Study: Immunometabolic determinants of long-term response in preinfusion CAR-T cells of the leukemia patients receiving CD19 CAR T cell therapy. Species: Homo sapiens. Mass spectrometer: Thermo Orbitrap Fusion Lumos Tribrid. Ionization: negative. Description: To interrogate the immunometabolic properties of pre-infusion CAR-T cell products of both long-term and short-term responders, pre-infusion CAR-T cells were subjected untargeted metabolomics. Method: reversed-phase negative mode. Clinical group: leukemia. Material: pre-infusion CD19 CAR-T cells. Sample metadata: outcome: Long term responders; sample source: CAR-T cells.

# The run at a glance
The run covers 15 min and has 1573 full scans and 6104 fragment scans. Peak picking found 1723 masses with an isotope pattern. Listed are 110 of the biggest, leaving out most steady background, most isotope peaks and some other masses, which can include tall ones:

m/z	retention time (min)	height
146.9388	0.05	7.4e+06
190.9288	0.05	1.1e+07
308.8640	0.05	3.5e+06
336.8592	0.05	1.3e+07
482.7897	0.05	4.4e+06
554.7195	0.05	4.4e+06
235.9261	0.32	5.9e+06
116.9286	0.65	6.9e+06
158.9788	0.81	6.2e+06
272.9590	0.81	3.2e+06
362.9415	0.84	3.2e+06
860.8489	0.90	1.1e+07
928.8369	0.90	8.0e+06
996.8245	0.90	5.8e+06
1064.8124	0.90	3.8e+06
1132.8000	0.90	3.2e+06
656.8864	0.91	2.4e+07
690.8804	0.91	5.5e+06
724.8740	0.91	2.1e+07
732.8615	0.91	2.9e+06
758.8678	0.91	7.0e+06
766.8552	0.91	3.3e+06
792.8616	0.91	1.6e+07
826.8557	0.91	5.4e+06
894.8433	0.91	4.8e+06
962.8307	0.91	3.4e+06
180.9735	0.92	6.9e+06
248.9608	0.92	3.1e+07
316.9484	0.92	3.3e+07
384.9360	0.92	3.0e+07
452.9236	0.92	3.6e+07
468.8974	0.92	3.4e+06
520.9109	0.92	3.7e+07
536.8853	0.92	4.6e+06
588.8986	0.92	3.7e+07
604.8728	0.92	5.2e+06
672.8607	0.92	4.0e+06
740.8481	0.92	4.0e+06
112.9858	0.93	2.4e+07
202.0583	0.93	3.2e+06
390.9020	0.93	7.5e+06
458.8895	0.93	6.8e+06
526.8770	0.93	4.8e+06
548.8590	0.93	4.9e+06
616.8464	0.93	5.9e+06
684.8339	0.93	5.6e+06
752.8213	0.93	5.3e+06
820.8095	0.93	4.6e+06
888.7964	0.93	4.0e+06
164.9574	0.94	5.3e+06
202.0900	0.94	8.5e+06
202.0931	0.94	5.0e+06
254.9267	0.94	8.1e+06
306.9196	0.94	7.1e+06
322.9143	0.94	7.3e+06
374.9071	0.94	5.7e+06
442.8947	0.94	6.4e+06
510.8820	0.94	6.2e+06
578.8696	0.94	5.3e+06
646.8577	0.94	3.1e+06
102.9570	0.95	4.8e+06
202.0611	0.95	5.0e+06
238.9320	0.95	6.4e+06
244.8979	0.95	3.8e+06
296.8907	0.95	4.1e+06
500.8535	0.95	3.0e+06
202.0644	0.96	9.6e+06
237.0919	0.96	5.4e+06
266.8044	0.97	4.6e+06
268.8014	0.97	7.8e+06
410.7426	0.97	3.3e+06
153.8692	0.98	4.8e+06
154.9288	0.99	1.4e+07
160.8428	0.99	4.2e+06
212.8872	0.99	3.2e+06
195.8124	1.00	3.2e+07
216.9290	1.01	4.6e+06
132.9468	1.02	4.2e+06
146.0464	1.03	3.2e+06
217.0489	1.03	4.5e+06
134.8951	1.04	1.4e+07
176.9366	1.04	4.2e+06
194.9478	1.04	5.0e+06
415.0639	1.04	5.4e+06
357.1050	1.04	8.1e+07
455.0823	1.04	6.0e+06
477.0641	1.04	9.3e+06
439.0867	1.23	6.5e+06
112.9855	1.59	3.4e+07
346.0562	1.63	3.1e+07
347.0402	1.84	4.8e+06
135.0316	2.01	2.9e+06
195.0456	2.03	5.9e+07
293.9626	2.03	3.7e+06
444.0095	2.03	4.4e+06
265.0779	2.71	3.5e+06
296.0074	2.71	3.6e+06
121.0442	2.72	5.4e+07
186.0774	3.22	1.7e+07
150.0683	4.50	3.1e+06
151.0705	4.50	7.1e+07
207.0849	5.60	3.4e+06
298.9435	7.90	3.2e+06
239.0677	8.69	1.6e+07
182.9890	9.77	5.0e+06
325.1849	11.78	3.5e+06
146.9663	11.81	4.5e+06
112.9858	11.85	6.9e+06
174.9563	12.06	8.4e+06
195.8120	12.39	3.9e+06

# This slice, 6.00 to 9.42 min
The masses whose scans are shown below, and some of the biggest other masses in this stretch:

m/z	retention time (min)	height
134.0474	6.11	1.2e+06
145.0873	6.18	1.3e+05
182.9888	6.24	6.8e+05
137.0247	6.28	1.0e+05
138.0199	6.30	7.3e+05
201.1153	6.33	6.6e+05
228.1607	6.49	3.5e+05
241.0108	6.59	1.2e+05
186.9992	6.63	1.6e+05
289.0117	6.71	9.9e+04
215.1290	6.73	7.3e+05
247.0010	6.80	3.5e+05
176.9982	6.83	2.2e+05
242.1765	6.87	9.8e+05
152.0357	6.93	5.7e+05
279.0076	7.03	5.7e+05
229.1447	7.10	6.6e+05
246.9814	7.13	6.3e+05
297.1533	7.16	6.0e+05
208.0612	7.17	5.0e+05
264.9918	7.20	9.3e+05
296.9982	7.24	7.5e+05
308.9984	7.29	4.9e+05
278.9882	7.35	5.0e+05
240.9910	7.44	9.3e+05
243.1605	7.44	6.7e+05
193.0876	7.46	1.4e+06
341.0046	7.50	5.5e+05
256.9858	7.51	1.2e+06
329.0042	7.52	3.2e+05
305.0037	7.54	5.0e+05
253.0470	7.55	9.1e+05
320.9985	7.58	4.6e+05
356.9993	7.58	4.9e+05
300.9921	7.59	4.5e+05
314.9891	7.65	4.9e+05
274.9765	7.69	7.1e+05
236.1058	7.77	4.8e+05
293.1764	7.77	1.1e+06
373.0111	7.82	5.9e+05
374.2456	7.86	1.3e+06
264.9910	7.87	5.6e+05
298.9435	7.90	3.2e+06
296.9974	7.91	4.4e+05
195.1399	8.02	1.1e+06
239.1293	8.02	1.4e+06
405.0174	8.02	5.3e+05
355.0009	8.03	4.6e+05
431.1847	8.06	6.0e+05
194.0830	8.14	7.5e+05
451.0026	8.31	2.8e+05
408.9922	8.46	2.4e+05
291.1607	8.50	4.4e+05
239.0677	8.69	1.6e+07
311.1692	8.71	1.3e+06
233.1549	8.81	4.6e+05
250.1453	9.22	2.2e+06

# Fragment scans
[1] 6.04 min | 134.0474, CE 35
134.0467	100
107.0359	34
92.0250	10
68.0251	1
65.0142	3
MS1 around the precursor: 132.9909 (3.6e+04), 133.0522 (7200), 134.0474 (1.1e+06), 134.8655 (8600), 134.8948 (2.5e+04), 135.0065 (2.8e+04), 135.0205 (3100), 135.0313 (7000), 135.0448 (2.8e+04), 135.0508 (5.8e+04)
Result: C5H5N5, seen as [M-H]-. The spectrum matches Adenine, Nc1ncnc2[nH]cnc12 (MSI level 2). Belongs to Organoheterocyclic compounds > Imidazopyrimidines.

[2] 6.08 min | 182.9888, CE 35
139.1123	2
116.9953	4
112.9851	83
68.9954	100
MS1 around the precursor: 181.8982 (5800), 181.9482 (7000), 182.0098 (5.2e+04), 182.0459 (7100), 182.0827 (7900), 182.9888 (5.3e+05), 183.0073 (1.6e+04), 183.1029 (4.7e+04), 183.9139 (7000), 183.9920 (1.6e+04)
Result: Composition C3HF6O2-; not identified further. Class: Organooxygen compounds.

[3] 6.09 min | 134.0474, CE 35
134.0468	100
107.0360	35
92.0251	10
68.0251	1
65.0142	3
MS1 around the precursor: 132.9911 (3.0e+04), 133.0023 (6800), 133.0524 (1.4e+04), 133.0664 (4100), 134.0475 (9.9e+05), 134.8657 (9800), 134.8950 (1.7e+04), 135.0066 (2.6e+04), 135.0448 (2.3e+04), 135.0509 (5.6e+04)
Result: [M-H]- of Adenine (C5H5N5); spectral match. c1(N)ncnc2[nH]cnc12. Belongs to Imidazopyrimidines.

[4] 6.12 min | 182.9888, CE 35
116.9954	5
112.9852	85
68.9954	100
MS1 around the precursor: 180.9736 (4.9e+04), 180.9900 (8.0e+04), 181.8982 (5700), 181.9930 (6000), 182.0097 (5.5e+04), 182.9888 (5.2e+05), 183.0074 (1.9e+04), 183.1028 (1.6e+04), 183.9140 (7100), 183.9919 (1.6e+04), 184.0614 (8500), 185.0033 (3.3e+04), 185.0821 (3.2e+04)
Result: Composition C3HF6O2-; not identified further. Class: Organooxygen compounds.

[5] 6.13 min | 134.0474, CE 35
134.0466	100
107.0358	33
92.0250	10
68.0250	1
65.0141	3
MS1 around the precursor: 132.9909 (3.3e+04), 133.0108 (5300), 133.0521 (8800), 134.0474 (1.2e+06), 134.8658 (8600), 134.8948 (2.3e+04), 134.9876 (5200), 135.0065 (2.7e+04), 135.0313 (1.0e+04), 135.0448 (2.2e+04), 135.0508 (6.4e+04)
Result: Best structure, with high confidence: Adenine, Nc1nc[nH]c2ncnc1-2 (C5H5N5, [M-H]-).
Chance of each structure for C5H5N5 [M-H]-: 95% Adenine, Nc1nc[nH]c2ncnc1-2; 5% other

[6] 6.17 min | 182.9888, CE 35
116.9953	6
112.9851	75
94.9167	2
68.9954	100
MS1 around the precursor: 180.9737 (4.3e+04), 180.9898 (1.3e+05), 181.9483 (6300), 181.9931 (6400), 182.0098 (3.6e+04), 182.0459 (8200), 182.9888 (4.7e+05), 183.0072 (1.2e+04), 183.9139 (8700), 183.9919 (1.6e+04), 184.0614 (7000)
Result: Composition C3HF6O2-; not identified further. Class: Organooxygen compounds.

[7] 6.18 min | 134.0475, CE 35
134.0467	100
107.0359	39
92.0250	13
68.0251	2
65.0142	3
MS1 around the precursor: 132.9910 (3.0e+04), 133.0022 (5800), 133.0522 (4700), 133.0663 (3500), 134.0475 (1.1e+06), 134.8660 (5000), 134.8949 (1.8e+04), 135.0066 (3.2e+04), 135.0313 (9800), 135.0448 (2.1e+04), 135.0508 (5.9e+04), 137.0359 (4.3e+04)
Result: Best structure, with high confidence: Adenine, Nc1nc[nH]c2ncnc1-2 (C5H5N5, [M-H]-).
Chance of each structure for C5H5N5 [M-H]-: 95% Adenine, Nc1nc[nH]c2ncnc1-2; 5% other

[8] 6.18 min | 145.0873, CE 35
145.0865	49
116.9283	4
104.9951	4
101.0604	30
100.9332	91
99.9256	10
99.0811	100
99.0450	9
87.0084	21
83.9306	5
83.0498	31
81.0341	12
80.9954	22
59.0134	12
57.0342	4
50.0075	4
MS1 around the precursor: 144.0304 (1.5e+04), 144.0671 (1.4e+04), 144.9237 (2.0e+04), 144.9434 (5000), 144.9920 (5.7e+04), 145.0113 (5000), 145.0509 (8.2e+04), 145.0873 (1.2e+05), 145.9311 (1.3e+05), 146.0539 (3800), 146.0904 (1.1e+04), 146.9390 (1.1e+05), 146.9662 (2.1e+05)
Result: Composition C7H13O3-; not identified further.

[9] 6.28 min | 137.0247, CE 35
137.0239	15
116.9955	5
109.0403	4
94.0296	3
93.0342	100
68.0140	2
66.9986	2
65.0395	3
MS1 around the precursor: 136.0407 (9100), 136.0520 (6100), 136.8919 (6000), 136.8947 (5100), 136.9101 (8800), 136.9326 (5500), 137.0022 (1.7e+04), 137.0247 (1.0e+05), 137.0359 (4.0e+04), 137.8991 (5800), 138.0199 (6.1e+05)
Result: Likely formula C7H6O3 ([M-H]-, ion C7H5O3-).
Chance of each structure for C7H6O3 [M-H]-: 47% 4-Hydroxybenzoic acid, O=C(O)c1ccc(O)cc1; 15% Salicylic acid, O=C(O)c1ccccc1O; 3% 3-oxocyclohexa-1,4-diene-1-carboxylic acid, O=C1C=CCC(C(=O)O)=C1; 35% other

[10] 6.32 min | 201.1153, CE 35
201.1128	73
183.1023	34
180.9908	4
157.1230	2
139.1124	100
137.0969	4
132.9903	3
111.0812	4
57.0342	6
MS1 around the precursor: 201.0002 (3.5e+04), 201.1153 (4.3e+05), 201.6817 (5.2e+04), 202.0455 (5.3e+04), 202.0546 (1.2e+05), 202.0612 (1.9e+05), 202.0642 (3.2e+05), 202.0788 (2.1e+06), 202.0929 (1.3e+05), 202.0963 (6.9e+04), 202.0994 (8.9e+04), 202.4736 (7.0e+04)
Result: Likely formula C10H18O4 ([M-H]-, ion C10H17O4-).
Chance of each structure for C10H18O4 [M-H]-: 16% Sebacic acid, O=C(O)CCCCCCCCC(=O)O; 84% other

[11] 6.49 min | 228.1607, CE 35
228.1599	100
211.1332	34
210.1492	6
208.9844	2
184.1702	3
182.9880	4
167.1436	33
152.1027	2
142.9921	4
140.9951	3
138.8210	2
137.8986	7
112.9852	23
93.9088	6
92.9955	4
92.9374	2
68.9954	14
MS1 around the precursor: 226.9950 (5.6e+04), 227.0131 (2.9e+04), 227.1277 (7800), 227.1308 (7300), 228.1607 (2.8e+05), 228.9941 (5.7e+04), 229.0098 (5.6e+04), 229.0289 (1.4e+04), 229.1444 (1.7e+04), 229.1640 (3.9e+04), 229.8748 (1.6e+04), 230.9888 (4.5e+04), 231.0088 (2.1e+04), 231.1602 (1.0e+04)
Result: Likely formula C12H23NO3 ([M-H]-, ion C12H22NO3-). Class: Fatty Acyls.
Chance of each structure for C12H23NO3 [M-H]-: 17% 12-amino-12-oxododecanoic acid, NC(=O)CCCCCCCCCCC(=O)O (in silico); 83% other

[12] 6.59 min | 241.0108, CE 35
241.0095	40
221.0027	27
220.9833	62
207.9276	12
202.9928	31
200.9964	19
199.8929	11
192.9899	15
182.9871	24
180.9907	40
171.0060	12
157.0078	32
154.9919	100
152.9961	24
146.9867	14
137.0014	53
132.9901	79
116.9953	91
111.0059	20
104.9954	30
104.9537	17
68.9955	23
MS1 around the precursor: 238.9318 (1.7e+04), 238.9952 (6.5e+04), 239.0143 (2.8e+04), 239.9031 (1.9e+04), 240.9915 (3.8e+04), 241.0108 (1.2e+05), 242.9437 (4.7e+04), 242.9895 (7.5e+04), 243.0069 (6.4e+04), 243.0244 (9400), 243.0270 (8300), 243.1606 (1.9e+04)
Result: Composition C6H4F7O2-; not identified further.

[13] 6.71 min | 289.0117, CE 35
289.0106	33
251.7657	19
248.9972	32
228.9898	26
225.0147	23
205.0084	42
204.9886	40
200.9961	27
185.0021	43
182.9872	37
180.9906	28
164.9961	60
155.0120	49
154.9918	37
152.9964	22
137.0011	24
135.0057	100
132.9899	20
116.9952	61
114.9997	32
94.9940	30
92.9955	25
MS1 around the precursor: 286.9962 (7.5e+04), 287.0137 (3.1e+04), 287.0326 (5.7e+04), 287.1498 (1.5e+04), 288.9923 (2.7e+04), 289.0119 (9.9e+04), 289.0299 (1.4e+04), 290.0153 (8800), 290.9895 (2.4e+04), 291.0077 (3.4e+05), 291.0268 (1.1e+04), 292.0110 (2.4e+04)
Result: Losses from the precursor: C2H4O2 to 228.9898.

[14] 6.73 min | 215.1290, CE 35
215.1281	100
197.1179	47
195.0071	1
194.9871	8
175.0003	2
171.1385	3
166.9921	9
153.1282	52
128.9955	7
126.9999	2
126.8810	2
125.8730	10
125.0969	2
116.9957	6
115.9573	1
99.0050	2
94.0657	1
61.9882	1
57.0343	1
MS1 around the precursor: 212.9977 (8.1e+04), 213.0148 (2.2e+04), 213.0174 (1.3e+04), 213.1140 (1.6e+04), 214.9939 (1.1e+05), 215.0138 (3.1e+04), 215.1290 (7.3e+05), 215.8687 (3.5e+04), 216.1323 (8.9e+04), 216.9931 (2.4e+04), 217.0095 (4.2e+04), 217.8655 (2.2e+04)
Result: Likely formula C11H20O4 ([M-H]-, ion C11H19O4-). Class: Fatty Acyls.
Chance of each structure for C11H20O4 [M-H]-: 29% Undecanedioic acid, O=C(O)CCCCCCCCCC(=O)O; 71% other

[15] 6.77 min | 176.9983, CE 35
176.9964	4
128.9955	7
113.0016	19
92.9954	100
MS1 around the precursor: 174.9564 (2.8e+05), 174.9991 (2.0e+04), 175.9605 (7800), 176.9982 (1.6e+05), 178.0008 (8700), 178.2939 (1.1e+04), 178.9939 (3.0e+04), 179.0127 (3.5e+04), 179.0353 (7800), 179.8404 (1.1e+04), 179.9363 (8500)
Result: Composition C4H2F5O2-; not identified further.

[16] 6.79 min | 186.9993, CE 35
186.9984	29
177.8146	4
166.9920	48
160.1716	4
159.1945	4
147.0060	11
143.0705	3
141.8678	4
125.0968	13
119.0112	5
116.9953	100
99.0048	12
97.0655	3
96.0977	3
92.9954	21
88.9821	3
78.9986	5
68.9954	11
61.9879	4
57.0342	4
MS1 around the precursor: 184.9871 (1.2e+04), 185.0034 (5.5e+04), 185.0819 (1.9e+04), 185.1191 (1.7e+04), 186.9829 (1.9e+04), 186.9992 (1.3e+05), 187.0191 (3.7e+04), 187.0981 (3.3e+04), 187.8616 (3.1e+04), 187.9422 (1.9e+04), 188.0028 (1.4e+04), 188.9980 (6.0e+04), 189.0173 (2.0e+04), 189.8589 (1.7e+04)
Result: Ion formula probably C6HF6-.

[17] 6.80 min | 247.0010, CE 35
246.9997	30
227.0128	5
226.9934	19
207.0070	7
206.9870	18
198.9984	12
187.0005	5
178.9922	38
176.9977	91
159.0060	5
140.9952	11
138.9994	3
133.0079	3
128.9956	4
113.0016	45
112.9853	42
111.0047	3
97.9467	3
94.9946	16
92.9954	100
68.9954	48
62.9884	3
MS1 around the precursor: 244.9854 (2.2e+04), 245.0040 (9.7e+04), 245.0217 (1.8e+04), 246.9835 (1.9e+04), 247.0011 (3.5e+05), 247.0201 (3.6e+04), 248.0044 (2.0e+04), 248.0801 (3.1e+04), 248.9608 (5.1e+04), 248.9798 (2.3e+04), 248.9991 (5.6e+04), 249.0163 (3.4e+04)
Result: Composition C8H2F7O-; not identified further. This scan alone may not settle the call.

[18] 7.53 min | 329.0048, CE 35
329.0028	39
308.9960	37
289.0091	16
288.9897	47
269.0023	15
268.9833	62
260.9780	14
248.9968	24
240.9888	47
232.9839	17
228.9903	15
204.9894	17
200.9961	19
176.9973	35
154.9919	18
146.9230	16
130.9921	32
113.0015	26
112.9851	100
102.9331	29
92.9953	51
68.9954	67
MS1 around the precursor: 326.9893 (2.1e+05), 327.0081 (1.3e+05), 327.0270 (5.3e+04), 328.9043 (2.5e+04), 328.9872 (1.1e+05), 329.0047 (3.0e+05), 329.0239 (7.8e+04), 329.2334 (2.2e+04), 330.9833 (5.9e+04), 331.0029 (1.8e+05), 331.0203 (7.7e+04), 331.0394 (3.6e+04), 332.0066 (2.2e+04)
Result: Losses from the precursor: HF to 308.9960, C2H4O2 to 268.9833.

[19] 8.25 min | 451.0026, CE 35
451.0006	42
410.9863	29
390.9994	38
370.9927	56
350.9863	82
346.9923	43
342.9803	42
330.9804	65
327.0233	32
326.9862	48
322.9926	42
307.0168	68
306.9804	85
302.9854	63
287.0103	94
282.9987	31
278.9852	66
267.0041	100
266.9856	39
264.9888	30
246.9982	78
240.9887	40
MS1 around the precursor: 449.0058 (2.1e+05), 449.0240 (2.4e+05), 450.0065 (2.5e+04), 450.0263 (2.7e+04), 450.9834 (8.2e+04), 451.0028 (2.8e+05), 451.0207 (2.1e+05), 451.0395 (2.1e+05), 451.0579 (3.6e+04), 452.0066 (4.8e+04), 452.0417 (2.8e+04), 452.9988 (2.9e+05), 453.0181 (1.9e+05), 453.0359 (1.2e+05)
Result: Not annotated. The spectrum may be mixed.

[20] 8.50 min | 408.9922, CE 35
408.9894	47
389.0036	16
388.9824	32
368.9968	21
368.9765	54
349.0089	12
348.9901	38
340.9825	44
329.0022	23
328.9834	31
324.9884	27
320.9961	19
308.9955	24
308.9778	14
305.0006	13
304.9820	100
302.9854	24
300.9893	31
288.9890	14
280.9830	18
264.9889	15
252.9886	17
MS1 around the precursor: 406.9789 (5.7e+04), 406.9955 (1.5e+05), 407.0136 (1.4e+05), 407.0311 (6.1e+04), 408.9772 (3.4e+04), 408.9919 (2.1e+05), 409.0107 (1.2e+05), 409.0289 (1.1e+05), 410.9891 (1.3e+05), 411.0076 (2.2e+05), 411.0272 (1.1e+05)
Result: Likely metal adduct ion. The spectrum may be mixed.

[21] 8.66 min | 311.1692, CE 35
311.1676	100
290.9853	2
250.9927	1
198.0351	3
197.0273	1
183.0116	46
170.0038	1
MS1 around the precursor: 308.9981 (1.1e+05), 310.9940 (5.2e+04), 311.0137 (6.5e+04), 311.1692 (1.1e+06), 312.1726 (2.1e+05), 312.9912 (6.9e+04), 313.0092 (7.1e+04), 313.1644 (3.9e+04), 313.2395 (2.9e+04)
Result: Likely formula C17H28O3S ([M-H]-, ion C17H27O3S-). Class: Benzene and substituted derivatives.
Chance of each structure for C17H28O3S [M-H]-: 13% 4-undecan-3-ylbenzenesulfonic acid, CCCCCCCCC(CC)c1ccc(S(=O)(=O)O)cc1; 11% 4-undecan-6-ylbenzenesulfonic acid, CCCCCC(CCCCC)c1ccc(S(=O)(=O)O)cc1; 7% C11-LAS, CCCCCCC(CCCC)c1ccc(S(=O)(=O)O)cc1; 7% 4-undecan-2-ylbenzenesulfonic acid, CCCCCCCCCC(C)c1ccc(S(=O)(=O)O)cc1; 62% other

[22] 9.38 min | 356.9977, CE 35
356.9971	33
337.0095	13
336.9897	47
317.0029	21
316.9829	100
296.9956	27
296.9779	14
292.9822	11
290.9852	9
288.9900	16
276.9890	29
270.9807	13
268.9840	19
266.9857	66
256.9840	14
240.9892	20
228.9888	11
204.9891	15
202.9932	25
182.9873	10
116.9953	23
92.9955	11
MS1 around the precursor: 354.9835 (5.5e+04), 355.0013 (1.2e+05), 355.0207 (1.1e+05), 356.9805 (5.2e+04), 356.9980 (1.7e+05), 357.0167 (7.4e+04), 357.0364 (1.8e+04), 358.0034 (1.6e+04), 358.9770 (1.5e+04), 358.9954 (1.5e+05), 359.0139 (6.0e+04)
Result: Losses from the precursor: HF to 336.9897.

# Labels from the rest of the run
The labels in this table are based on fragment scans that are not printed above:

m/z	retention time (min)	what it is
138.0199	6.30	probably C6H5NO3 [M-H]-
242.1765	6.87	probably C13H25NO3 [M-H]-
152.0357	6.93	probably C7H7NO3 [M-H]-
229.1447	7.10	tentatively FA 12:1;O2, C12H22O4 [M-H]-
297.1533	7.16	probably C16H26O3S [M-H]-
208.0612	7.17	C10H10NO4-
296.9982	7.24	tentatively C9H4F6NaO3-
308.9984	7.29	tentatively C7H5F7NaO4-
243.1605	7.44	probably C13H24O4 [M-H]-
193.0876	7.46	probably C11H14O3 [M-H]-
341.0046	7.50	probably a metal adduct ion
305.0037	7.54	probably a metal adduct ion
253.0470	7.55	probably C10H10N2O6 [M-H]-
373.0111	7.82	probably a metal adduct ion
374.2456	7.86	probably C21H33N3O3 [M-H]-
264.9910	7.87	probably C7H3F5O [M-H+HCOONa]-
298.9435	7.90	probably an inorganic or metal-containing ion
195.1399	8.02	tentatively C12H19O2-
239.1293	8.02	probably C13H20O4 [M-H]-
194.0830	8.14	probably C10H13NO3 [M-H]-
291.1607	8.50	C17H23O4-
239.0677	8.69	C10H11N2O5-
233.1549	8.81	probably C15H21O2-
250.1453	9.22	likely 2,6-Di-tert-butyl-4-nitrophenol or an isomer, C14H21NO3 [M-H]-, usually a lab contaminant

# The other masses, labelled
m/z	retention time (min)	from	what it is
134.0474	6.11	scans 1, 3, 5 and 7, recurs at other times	putatively Adenine, C5H5N5 [M-H]- (perhaps background, or a peak's tail)
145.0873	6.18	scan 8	C7H13O3-
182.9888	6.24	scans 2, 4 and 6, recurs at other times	C3HF6O2- (perhaps background, or a peak's tail)
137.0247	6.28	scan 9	probably C7H6O3 [M-H]-
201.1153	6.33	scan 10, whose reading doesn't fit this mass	unknown
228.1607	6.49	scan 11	probably C12H23NO3 [M-H]-
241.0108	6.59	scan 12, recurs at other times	C6H4F7O2- (perhaps background, or a peak's tail)
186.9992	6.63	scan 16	tentatively C6HF6-
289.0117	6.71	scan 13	unknown
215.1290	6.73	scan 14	probably C11H20O4 [M-H]-
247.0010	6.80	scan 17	probably C8H2F7O-
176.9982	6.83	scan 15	C4H2F5O2-
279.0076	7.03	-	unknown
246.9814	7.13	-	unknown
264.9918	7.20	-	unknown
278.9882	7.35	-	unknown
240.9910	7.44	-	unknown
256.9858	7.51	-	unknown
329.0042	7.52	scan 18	unknown
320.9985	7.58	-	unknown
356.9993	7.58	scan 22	unknown
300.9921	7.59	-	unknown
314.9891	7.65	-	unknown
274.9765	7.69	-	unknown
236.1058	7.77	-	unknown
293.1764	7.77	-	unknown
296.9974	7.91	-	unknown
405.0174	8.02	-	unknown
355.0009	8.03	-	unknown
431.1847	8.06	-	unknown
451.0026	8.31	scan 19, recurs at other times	unknown (perhaps background, or a peak's tail)
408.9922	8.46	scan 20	probably a metal adduct ion
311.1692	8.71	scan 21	probably C17H28O3S [M-H]-